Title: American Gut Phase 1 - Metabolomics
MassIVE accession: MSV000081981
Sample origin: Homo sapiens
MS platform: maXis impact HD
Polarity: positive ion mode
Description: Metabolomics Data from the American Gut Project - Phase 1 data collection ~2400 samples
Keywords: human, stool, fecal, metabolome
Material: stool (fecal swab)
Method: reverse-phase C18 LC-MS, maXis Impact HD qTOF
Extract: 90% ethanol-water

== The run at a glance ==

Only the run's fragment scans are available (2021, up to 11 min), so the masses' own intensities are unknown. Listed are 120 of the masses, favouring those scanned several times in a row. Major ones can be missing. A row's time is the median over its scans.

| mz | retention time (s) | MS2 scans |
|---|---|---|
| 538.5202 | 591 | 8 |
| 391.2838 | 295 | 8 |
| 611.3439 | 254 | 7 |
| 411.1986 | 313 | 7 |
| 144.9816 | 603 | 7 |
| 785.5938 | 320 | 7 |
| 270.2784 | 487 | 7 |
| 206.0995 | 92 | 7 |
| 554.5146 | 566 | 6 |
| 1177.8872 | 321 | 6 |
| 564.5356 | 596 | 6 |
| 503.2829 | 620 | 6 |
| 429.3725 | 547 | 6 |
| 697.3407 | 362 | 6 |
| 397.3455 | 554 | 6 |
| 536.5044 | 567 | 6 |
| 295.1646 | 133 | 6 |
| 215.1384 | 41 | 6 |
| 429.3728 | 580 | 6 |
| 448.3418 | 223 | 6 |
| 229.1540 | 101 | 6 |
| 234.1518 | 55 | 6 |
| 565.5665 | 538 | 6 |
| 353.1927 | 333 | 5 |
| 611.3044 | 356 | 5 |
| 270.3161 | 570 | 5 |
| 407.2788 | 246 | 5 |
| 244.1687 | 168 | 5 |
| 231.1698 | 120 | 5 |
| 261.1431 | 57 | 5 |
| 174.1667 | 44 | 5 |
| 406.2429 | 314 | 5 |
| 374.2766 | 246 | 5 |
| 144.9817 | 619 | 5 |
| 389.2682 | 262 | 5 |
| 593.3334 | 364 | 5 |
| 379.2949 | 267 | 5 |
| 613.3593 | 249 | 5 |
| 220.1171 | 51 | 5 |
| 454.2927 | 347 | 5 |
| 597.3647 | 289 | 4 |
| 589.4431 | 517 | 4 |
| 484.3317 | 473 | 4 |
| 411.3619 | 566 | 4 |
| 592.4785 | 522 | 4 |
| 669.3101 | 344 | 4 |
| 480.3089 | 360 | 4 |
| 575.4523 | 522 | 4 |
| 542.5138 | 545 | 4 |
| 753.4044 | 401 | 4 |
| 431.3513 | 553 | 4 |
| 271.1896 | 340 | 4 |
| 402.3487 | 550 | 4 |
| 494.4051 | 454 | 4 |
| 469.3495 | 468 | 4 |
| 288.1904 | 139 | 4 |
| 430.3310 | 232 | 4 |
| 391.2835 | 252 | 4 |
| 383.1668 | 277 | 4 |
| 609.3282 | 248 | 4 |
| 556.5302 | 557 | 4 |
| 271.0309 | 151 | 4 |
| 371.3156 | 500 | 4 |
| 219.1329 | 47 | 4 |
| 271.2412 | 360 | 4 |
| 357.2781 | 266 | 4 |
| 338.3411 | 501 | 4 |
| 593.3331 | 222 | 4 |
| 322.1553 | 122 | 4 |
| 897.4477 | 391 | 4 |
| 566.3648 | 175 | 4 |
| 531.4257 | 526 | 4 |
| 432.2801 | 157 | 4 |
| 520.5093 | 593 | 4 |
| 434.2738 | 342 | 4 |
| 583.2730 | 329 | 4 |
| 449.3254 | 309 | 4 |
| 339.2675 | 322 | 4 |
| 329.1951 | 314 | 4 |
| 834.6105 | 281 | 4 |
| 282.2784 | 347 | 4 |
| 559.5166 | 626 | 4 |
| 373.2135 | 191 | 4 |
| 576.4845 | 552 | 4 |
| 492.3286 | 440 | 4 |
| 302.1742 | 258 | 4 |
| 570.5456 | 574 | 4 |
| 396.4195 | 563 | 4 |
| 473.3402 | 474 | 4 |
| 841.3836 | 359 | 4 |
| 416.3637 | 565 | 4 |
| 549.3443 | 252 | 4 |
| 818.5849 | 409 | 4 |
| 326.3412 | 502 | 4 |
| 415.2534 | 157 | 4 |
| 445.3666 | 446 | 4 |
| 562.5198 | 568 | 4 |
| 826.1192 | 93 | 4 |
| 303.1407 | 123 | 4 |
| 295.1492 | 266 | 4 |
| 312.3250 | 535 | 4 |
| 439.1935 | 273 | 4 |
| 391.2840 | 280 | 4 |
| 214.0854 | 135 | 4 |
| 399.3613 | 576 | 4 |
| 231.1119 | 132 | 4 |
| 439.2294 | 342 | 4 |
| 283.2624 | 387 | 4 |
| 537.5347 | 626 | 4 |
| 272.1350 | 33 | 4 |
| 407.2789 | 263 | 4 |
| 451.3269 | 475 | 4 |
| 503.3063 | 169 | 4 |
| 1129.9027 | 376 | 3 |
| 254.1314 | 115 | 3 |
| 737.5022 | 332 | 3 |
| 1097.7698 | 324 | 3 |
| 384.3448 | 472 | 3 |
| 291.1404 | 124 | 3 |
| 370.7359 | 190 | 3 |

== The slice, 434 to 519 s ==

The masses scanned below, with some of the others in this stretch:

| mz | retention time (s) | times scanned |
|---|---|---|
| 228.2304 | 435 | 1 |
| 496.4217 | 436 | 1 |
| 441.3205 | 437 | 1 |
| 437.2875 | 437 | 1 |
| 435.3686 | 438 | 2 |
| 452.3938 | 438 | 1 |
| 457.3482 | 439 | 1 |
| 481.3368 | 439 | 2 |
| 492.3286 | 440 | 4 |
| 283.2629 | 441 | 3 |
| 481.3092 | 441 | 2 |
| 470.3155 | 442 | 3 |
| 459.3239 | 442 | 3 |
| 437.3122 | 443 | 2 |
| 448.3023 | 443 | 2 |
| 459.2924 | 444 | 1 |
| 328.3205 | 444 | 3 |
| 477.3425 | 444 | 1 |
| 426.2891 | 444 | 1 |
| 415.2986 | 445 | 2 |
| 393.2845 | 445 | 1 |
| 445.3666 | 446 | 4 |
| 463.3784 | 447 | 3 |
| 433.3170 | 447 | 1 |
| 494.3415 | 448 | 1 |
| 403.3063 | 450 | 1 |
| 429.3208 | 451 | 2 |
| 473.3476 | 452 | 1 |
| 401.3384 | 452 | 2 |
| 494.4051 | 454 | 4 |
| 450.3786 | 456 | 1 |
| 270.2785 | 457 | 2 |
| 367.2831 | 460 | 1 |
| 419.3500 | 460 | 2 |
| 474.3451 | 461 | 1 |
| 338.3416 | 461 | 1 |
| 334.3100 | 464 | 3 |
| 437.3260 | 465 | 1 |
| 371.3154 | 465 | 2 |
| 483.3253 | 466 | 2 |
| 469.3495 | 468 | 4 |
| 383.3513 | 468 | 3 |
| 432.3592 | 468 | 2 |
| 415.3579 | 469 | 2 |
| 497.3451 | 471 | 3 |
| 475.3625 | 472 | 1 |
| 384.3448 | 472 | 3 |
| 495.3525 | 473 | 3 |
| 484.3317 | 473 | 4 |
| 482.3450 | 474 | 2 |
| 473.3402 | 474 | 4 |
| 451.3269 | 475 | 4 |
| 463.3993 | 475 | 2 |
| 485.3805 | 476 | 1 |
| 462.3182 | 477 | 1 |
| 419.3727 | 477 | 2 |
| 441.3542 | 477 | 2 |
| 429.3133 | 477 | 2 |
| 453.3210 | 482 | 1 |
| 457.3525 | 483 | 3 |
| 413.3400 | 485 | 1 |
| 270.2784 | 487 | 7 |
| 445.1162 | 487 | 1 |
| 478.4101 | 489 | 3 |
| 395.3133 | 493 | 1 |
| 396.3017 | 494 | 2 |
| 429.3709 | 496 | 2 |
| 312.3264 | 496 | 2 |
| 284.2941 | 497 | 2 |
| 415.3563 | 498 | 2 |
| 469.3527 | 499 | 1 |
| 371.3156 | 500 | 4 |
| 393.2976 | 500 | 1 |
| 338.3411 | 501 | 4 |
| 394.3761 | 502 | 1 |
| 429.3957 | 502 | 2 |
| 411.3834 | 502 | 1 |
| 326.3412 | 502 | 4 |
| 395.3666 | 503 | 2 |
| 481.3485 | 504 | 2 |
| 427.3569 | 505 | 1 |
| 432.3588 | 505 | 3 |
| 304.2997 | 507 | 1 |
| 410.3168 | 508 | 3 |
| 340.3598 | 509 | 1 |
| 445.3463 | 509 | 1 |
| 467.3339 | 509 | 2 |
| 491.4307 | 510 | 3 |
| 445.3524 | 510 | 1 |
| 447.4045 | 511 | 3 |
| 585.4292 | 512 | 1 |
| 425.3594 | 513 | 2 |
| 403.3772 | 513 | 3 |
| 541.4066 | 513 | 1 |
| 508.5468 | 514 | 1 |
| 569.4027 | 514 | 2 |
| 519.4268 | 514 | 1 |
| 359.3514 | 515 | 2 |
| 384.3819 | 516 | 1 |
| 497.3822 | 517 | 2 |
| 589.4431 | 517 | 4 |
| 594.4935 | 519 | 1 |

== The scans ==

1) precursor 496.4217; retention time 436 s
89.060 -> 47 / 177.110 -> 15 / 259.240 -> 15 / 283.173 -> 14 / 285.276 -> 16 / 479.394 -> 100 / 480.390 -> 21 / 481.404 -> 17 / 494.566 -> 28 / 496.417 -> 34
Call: Best ion formula, uncertain: C26H58NO7+. A better scan would help confirm this. (p = 0.73).
Annotated peaks: m/z 259.240 C19H31+; m/z 283.173 C12H27O7+; m/z 479.394 C26H55O7+ (loss of NH3); m/z 480.390 C25H54NO7+ (loss of CH4); m/z 496.417 C26H58NO7+ (precursor)

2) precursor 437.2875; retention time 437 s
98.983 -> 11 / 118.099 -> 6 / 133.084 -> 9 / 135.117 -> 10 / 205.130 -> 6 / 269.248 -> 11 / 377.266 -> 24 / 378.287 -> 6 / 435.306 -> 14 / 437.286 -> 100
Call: Best ion formula, uncertain: C23H42NaO6+. A better scan would help confirm this. (p = 0.81).
Annotated peaks: m/z 135.117 C10H15+; m/z 269.248 C17H33O2+ (loss of C6H9NaO4); m/z 377.266 C21H38NaO4+ (loss of C2H4O2); m/z 437.286 C23H42NaO6+ (precursor)

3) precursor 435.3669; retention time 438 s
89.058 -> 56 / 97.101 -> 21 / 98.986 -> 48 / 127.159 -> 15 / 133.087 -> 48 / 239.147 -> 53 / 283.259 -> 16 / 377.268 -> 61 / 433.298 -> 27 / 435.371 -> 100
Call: Ion formula C24H51O6+; adduct and structure open. A better scan would help confirm this.

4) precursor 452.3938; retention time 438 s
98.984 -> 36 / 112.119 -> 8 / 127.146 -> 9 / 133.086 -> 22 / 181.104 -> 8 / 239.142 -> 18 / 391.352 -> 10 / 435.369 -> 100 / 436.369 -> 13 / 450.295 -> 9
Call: C24H54NO6+; most likely C24H50O6 as [M+NH4]+. No structure assigned. (p = 0.93). Likely class: Organooxygen compounds. A better scan would help confirm this.
Structure candidates for C24H50O6 [M+NH4]+, most likely first: CCCCCCCCCCCCCCOCCOCCOCCOCCOCCO 0.47; not listed 0.53
Annotated peaks: m/z 127.146 C9H19+; m/z 435.369 C24H51O6+ (loss of NH3)

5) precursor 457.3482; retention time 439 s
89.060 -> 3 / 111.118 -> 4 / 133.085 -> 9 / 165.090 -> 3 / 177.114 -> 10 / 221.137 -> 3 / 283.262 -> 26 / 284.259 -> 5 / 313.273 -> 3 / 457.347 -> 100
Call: Comes out with scan 4, and the two masses fit one molecule, C24H50O6, as [M+NH4]+ there and [M+Na]+ here. Without that clue: Best ion formula, uncertain: C26H49O6+. A better scan would help confirm this. (p = 0.80).
Annotated peaks: m/z 165.090 C10H13O2+; m/z 283.262 C18H35O2+ (loss of C8H14O4); m/z 313.273 C19H37O3+ (loss of C7H12O3); m/z 457.347 C26H49O6+ (precursor)

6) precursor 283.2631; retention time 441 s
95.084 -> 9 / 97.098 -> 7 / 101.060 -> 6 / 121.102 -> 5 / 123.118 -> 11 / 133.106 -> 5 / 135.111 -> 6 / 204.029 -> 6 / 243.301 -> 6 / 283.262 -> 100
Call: Best ion formula, uncertain: C18H35O2+.

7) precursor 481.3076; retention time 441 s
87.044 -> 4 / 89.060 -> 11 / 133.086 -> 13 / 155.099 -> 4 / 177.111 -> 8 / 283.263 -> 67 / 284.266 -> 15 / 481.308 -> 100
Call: Best ion formula, uncertain: C29H46KO3+. Another ion of the same compound would help confirm this. (p = 0.79).
Annotated peaks: m/z 87.044 C4H7O2+; m/z 283.263 C18H35O2+ (loss of C11H11KO); m/z 481.308 C29H46KO3+ (precursor)

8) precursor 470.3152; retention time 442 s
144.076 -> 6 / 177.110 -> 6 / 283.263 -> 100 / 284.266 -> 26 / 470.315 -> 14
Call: Best ion formula, uncertain: C25H44NO7+. A better scan would help confirm this. (p = 0.69).
Annotated peaks: m/z 283.263 C18H35O2+ (loss of C7H9NO5); m/z 470.315 C25H44NO7+ (precursor)

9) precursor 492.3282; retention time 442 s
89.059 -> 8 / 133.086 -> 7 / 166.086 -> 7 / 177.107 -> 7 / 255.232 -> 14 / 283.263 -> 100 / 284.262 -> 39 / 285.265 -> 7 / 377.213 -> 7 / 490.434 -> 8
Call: Best ion formula, uncertain: C28H46NO6+. A better scan would help confirm this. (p = 0.85).
Annotated peaks: m/z 166.086 C9H12NO2+; m/z 255.232 C16H31O2+; m/z 283.263 C18H35O2+

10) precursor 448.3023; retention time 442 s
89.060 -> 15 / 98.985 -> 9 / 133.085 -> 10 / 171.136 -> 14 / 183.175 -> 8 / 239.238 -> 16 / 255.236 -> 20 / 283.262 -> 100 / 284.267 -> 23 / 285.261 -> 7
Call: Ion formula C26H42NO5+; adduct and structure open. A better scan would help confirm this. (p = 0.91).
Annotated peaks: m/z 171.136 C10H19O2+; m/z 183.175 C12H23O+; m/z 239.238 C16H31O+; m/z 283.262 C18H35O2+ (loss of C8H7NO3)

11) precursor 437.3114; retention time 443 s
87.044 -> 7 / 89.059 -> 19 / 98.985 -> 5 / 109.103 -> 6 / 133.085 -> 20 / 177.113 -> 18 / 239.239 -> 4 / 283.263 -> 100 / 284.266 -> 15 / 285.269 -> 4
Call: Best ion formula, uncertain: C28H41N2O2+. A better scan would help confirm this. (p = 0.83).
Annotated peaks: m/z 87.044 C4H7O2+; m/z 283.263 C18H35O2+ (loss of C10H6N2)

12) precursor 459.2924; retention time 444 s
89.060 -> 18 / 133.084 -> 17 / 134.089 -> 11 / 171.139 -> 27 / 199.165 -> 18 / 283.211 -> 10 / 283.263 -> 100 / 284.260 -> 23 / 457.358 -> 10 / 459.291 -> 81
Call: Best ion formula, uncertain: C24H43O8+. A better scan would help confirm this. (p = 0.79).
Annotated peaks: m/z 89.060 C4H9O2+; m/z 133.084 C6H13O3+; m/z 171.139 C10H19O2+; m/z 283.263 C18H35O2+ (loss of C6H8O6); m/z 459.291 C24H43O8+ (precursor)

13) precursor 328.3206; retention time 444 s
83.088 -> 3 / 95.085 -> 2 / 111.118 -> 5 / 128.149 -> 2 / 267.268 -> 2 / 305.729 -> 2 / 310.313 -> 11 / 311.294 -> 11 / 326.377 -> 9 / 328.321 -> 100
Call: Ion formula C20H42NO2+; adduct and structure open.

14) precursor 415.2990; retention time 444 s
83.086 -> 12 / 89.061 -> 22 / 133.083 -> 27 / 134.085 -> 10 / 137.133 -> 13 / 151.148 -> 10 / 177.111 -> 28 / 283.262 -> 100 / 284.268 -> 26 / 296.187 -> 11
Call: Best ion formula, uncertain: C26H40NO3+. The selected precursor is its M+1 isotope peak. (p = 0.62)

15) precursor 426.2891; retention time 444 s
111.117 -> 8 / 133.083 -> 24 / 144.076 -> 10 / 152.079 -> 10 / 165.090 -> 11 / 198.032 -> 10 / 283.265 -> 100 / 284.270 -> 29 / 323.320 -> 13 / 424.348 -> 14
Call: [M+Na]+ of C22H42O6; a weak lead is Span 40, CCCCCCCCCCCCCCCC(=O)OCC(O)C1OCC(O)C1O or something close to it. The selected precursor is its M+1 isotope peak. (p = 0.51)

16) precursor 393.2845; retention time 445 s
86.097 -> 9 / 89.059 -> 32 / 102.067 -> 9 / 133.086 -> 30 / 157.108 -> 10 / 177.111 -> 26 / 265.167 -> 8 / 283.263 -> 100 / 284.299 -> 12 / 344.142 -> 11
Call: Best ion formula, uncertain: C23H38NO4+. The selected precursor is its M+1 isotope peak. (p = 0.58)

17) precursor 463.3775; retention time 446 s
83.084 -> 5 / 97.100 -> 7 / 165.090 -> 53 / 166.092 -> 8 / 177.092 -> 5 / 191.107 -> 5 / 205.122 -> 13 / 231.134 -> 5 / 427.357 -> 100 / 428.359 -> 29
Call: [M+H]+ of C29H50O4; a weak lead is Cc1c(C)c2c(c(C)c1O)CCC(C)(CCCC(C)CCCC(C)(O)CCCC(C)(C)O)O2 or something close to it. (p = 0.51). Likely class: Prenol lipids.
Structure candidates for C29H50O4 [M+H]+, most likely first: Cc1c(C)c2c(c(C)c1O)CCC(C)(CCCC(C)CCCC(C)(O)CCCC(C)(C)O)O2 0.37; CC1=C(C)C(=O)C(CCC(C)(O)CCCC(C)CCCC(C)CCCC(C)(C)O)=C(C)C1=O 0.10; Cc1c(C)c2c(c(C)c1O)CCC(C)(CCCC(C)CC(O)CC(C)CCCC(C)(C)O)O2 0.09; Cc1c(C)c2c(c(C)c1O)CC(O)C(C)(CCCC(C)CCCC(C)CCCC(C)CO)O2 (in silico) 0.04; not listed 0.40
Annotated peaks: m/z 83.084 C6H11+; m/z 97.100 C7H13+; m/z 165.090 C10H13O2+; m/z 177.092 C11H13O2+; m/z 191.107 C12H15O2+; m/z 205.122 C13H17O2+; m/z 427.357 C29H47O2+ (loss of 2 H2O)

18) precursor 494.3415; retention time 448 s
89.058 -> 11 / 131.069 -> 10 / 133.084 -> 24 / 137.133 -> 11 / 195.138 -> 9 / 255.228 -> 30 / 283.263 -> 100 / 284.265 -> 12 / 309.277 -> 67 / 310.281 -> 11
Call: Best ion formula, uncertain: C26H49NNaO6+. A better scan would help confirm this. (p = 0.80).
Annotated peaks: m/z 131.069 C6H11O3+; m/z 137.133 C10H17+; m/z 195.138 C12H19O2+; m/z 283.263 C18H35O2+

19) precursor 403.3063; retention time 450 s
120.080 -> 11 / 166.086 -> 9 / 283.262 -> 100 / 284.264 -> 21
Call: Formula candidates: C23H39N4O2+ 0.12. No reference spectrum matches.

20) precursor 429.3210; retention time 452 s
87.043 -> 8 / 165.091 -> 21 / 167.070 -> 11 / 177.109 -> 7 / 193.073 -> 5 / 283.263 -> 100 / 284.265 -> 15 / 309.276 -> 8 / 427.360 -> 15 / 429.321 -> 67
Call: Best ion formula, uncertain: C24H45O6+. A better scan would help confirm this. (p = 0.79).
Annotated peaks: m/z 87.043 C4H7O2+; m/z 165.091 C10H13O2+; m/z 167.070 C9H11O3+; m/z 283.263 C18H35O2+ (loss of C6H10O4); m/z 309.276 C20H37O2+ (loss of C4H8O4); m/z 429.321 C24H45O6+ (precursor)

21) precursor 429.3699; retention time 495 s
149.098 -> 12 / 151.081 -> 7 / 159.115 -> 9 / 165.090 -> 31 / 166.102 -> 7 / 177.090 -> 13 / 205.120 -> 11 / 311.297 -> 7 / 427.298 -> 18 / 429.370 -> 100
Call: Ion formula C29H49O2+; adduct and structure open. A better scan would help confirm this.

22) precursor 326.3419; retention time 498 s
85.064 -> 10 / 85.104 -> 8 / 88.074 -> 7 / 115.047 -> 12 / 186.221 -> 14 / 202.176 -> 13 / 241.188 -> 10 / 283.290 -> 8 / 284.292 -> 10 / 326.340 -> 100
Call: Best ion formula, uncertain: C21H44NO+. A better scan would help confirm this.

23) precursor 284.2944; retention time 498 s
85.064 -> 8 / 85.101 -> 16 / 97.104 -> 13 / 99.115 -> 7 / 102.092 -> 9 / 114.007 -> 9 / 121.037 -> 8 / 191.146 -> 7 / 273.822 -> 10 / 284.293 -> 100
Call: C18H38NO+; most likely C18H37NO as [M+H]+. No structure assigned.

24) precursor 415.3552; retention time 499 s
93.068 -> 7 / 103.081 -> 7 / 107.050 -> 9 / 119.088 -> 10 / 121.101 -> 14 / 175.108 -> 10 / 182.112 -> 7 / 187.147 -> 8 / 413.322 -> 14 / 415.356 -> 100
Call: Best ion formula, uncertain: C28H47O2+. A better scan would help confirm this.

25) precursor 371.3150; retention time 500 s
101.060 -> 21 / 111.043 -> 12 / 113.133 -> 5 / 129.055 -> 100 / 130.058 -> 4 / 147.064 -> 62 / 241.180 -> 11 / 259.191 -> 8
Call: Neutral formula C22H42O4 ([M+H]+); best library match Di(2-ethylhexyl) adipate, SMILES CCCCC(CC)COC(=O)CCCCC(=O)OCC(CC)CCCC. Belongs to Lipids and lipid-like molecules / Fatty Acyls.
Annotated peaks: m/z 101.060 C5H9O2+; m/z 111.043 C6H7O2+; m/z 129.055 C6H9O3+; m/z 147.064 C6H11O4+; m/z 241.180 C14H25O3+ (*C(=O)CCCCC(=O)OCC(CC)CCCC); m/z 259.191 C14H27O4+ (*OC(=O)CCCCC(=O)OCC(CC)CCCC)

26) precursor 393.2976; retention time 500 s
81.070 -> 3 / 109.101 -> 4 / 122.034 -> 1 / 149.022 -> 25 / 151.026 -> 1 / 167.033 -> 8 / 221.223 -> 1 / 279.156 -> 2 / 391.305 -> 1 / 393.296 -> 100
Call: Elutes with scan 25, and together they fit one molecule, C22H42O4, as [M+H]+ there and [M+Na]+ here. The ion is then C22H42NaO4+.

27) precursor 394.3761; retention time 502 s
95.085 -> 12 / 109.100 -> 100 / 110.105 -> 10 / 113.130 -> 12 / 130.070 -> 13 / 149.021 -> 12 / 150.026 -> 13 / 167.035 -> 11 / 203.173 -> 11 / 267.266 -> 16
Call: Best ion formula, uncertain: C26H49O2+. The selected precursor is its M+1 isotope peak. (p = 0.85)

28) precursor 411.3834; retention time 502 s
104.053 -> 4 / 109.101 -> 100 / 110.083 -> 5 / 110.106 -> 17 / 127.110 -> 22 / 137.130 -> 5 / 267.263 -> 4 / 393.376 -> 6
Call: C26H51O3+; most likely C26H50O3 as [M+H]+. No structure assigned. A better scan would help confirm this. (p = 0.76).
Structure candidates for C26H50O3 [M+H]+, most likely first: 4-(oxolan-2-yl)butan-2-yl octadecanoate, CCCCCCCCCCCCCCCCCC(=O)OC(C)CCC1CCCO1 0.13; octyl (Z,12R)-12-hydroxyoctadec-9-enoate, CCCCCCCCOC(=O)CCCCCCCC=CCC(O)CCCCCC 0.03; not listed 0.84
Annotated peaks: m/z 109.101 C8H13+; m/z 127.110 C8H15O+

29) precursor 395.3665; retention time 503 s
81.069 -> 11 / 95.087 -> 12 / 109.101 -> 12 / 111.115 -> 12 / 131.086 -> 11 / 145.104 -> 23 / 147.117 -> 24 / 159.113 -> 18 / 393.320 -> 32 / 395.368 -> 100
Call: Best ion formula, uncertain: C29H47+.

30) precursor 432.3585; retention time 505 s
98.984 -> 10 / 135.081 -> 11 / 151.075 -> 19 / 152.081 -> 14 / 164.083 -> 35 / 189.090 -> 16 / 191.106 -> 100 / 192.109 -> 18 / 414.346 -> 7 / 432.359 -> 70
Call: Best ion formula, uncertain: C28H47O3+. The selected precursor is its M+1 isotope peak. (p = 0.52)

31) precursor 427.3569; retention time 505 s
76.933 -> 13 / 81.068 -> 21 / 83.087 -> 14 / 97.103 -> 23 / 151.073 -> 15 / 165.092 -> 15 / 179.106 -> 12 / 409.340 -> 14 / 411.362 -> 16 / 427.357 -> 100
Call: Best ion formula, uncertain: C29H47O2+. A better scan would help confirm this.

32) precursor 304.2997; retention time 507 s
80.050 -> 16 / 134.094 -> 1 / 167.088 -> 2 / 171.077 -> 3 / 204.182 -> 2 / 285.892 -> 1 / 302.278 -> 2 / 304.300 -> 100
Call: Ion formula C21H38N+; adduct and structure open. (p = 0.96). Likely class: Pyridines and derivatives.
Annotated peaks: m/z 80.050 C5H6N+; m/z 304.300 C21H38N+ (precursor)

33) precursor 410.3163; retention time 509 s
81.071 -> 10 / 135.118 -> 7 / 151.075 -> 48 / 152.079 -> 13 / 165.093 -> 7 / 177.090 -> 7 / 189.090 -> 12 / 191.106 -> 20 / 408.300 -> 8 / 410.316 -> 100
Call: Small ions: 135.118 C10H15+. No formula scored well. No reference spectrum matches.

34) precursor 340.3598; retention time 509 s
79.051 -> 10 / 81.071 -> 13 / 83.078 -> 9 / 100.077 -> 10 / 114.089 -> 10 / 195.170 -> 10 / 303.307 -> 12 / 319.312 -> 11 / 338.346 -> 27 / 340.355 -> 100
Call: Best ion formula, uncertain: C22H46NO+. A better scan would help confirm this.

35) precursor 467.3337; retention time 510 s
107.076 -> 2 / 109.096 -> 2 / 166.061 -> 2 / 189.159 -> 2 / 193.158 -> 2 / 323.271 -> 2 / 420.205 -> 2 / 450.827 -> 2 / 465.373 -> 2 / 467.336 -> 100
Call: Best ion formula, uncertain: C25H48NaO6+. Another ion of the same compound would help confirm this.

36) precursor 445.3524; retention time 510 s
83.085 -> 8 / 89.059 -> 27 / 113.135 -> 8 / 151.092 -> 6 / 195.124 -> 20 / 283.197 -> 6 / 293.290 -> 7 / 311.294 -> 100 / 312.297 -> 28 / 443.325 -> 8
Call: Best ion formula, uncertain: C25H49O6+. (p = 0.61).
Annotated peaks: m/z 83.085 C6H11+; m/z 311.294 C20H39O2+ (loss of C5H10O4)

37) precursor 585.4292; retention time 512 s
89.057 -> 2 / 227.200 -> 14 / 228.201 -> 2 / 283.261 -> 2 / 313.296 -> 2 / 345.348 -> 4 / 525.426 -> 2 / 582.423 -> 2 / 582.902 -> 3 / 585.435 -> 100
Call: Best ion formula, uncertain: C31H62NaO8+. A better scan would help confirm this. (p = 0.79).
Annotated peaks: m/z 227.200 C14H27O2+; m/z 283.261 C18H35O2+; m/z 585.435 C31H62NaO8+ (precursor)

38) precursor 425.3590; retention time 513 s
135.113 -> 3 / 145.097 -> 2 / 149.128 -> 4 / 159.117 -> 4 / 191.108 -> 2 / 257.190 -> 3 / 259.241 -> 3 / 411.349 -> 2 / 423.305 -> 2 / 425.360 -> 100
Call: Best ion formula, uncertain: C26H49O4+. A better scan would help confirm this.

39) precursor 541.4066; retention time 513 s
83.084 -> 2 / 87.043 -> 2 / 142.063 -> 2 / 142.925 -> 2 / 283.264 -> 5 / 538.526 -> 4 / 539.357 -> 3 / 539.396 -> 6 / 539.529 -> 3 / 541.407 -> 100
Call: Ion formula C29H58NaO7+; adduct and structure open. Another ion of the same compound would help confirm this.

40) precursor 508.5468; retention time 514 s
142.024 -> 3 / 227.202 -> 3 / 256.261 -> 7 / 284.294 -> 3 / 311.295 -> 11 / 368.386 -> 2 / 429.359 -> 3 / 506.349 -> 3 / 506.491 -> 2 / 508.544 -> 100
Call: Best ion formula, uncertain: C34H70NO+. A better scan would help confirm this.

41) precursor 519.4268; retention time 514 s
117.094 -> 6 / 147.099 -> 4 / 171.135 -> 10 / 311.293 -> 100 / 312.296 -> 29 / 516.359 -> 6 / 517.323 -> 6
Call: Best ion formula, uncertain: C29H59O7+. Another ion of the same compound would help confirm this. (p = 0.67).
Annotated peaks: m/z 311.293 C20H39O2+

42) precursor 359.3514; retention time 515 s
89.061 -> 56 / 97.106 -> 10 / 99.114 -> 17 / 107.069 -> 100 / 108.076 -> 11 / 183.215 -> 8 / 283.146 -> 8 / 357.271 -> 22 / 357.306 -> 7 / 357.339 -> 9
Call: C22H47O3+; most likely C22H46O3 as [M+H]+. No structure assigned. A better scan would help confirm this. (p = 0.92).
Structure candidates for C22H46O3 [M+H]+, most likely first: 2-(2-octadecoxyethoxy)ethanol, CCCCCCCCCCCCCCCCCCOCCOCCO 0.46; 2-[2-(16-methylheptadecoxy)ethoxy]ethanol, CC(C)CCCCCCCCCCCCCCCOCCOCCO 0.03; 2-methoxy-3-octadecoxypropan-1-ol, CCCCCCCCCCCCCCCCCCOCC(CO)OC 0.03; not listed 0.48
Annotated peaks: m/z 107.069 C4H11O3+

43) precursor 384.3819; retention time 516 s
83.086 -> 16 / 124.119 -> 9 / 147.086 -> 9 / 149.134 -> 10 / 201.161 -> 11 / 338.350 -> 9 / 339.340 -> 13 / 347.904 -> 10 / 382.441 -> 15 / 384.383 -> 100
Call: Best ion formula, uncertain: C24H50NO2+. A better scan would help confirm this.

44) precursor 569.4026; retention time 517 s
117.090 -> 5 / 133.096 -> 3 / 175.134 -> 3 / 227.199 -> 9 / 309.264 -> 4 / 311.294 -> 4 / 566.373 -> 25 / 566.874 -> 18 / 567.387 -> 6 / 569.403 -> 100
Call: Best ion formula, uncertain: C30H58NaO8+. A better scan would help confirm this.

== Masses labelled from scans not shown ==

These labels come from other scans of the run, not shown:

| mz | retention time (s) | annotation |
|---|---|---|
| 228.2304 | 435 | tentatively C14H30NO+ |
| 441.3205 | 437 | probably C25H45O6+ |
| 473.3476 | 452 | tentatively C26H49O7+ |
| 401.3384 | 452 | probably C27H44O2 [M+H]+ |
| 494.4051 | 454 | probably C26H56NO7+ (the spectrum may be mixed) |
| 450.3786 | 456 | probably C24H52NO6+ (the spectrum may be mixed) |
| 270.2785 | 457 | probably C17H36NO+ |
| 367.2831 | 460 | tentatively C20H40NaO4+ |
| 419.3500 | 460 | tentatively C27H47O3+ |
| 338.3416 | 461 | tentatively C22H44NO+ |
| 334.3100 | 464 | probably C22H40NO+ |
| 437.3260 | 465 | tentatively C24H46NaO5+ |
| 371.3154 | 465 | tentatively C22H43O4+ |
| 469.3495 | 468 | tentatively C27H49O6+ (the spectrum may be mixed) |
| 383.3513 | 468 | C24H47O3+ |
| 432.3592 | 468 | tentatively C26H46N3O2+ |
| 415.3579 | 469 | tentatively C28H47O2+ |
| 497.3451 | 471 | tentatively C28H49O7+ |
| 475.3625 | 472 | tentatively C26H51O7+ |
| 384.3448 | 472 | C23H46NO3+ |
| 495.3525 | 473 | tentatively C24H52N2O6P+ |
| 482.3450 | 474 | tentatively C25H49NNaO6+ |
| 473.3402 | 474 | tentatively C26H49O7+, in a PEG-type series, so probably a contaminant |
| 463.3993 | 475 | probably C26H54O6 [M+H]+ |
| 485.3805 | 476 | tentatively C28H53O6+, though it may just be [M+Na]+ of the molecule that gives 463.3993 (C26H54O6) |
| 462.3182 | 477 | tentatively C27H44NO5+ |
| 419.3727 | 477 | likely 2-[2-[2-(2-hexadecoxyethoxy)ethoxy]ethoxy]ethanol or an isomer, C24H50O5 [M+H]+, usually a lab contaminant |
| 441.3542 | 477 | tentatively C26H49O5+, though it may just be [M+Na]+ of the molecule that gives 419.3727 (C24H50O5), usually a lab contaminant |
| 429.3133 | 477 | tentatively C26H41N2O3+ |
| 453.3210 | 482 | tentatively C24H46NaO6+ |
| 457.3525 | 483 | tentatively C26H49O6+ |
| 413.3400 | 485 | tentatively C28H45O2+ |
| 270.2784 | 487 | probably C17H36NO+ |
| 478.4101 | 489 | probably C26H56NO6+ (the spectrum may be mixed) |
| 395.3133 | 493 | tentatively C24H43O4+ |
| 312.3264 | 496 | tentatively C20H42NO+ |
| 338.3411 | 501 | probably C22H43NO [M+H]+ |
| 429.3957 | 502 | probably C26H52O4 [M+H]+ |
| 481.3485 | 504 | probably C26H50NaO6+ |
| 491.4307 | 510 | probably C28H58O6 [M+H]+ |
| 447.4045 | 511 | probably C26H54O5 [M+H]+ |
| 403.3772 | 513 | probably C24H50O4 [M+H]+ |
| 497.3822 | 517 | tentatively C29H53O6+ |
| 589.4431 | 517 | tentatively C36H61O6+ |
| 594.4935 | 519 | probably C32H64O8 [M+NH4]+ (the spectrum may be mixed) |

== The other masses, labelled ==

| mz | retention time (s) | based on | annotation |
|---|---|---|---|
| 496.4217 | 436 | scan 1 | tentatively C26H58NO7+ |
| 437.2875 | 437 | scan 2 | tentatively C23H42NaO6+ |
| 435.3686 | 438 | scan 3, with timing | probably [M+H]+ of the molecule that gives 452.3938 (C24H50O6) |
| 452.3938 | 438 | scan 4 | probably C24H50O6 [M+NH4]+ |
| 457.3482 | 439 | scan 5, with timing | tentatively C26H49O6+, though it may just be [M+Na]+ of the molecule that gives 452.3938 (C24H50O6) |
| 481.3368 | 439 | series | probably a PEG-type polymer or detergent, in a series 44.026 Da apart in neutral mass |
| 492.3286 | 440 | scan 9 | tentatively C28H46NO6+ |
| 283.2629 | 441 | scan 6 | tentatively C18H35O2+ |
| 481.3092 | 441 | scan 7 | tentatively C29H46KO3+ |
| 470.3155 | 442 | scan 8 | tentatively C25H44NO7+ |
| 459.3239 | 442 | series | probably a PEG-type polymer or detergent, in a series 44.026 Da apart in neutral mass |
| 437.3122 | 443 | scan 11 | tentatively C28H41N2O2+ |
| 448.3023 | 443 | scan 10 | probably C26H42NO5+ |
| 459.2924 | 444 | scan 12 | tentatively C24H43O8+ |
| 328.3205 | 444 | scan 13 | probably C20H42NO2+ |
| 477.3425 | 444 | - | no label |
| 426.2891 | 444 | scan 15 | perhaps an isotope peak of C22H42NaO6+ |
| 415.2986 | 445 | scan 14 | perhaps an isotope peak of C26H40NO3+, in a PEG-type series, so probably a contaminant |
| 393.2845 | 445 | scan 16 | perhaps an isotope peak of C23H38NO4+, in a PEG-type series, so probably a contaminant |
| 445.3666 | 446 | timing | probably [M+H-H2O]+ of the molecule that gives 463.3784 (C29H50O4) |
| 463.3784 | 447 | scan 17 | tentatively Cc1c(C)c2c(c(C)c1O)CCC(C)(CCCC(C)CCCC(C)(O)CCCC(C)(C)O)O2 or an isomer, C29H50O4 [M+H]+ |
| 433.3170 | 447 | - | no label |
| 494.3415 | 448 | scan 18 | tentatively C26H49NNaO6+ |
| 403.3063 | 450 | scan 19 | no label |
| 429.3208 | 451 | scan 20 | tentatively C24H45O6+ |
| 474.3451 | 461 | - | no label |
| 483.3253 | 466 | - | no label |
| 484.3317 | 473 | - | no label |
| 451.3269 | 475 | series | probably a PEG-type polymer or detergent, in a series 44.026 Da apart in neutral mass |
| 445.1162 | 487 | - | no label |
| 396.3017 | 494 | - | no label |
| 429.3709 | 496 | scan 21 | probably C29H49O2+ |
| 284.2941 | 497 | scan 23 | probably C18H37NO [M+H]+ |
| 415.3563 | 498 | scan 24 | tentatively C28H47O2+ |
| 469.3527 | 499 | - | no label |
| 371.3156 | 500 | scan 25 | putatively Di(2-ethylhexyl) adipate, C22H42O4 [M+H]+, usually a lab contaminant |
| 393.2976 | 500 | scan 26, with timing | probably [M+Na]+ of the molecule that gives 371.3156 (putatively Di(2-ethylhexyl) adipate), usually a lab contaminant |
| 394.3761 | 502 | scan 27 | perhaps an isotope peak of C26H49O2+ |
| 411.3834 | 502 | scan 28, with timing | probably [M+H-H2O]+ of the molecule that gives 429.3957 (C26H52O4) |
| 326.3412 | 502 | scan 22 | tentatively C21H44NO+ |
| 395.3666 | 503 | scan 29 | tentatively C29H47+ |
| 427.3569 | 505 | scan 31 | tentatively C29H47O2+ |
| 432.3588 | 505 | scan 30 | perhaps an isotope peak of C28H47O3+ |
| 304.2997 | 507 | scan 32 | C21H38N+ |
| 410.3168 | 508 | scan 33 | no label |
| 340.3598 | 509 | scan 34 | tentatively C22H46NO+ |
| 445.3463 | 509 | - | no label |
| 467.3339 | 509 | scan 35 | tentatively C25H48NaO6+ |
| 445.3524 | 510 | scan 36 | tentatively C25H49O6+ |
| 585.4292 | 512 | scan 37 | tentatively C31H62NaO8+ |
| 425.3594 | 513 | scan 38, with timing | tentatively C26H49O4+, though it may just be [M+Na]+ of the molecule that gives 403.3772 (C24H50O4) |
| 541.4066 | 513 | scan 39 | probably C29H58NaO7+ |
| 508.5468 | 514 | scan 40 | tentatively C34H70NO+ |
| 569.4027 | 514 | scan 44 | tentatively C30H58NaO8+ |
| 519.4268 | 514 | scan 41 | tentatively C29H59O7+ |
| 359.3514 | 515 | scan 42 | probably C22H46O3 [M+H]+ |
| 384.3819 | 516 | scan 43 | tentatively C24H50NO2+ |

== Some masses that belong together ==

- At 438 s, 2 masses probably come from one molecule, C24H50O6: 452.3938 [M+NH4]+ and 435.3686 [M+H]+.
- At 447 s, 2 masses probably come from one molecule, tentatively Cc1c(C)c2c(c(C)c1O)CCC(C)(CCCC(C)CCCC(C)(O)CCCC(C)(C)O)O2 or an isomer (C29H50O4): 463.3784 [M+H]+ and 445.3666 [M+H-H2O]+.
- At 500 s, 2 masses probably come from one molecule, putatively Di(2-ethylhexyl) adipate (C22H42O4), usually a lab contaminant: 371.3156 [M+H]+ and 393.2976 [M+Na]+.
- At 502 s, 2 masses probably come from one molecule, C26H52O4: 429.3957 [M+H]+ and 411.3834 [M+H-H2O]+.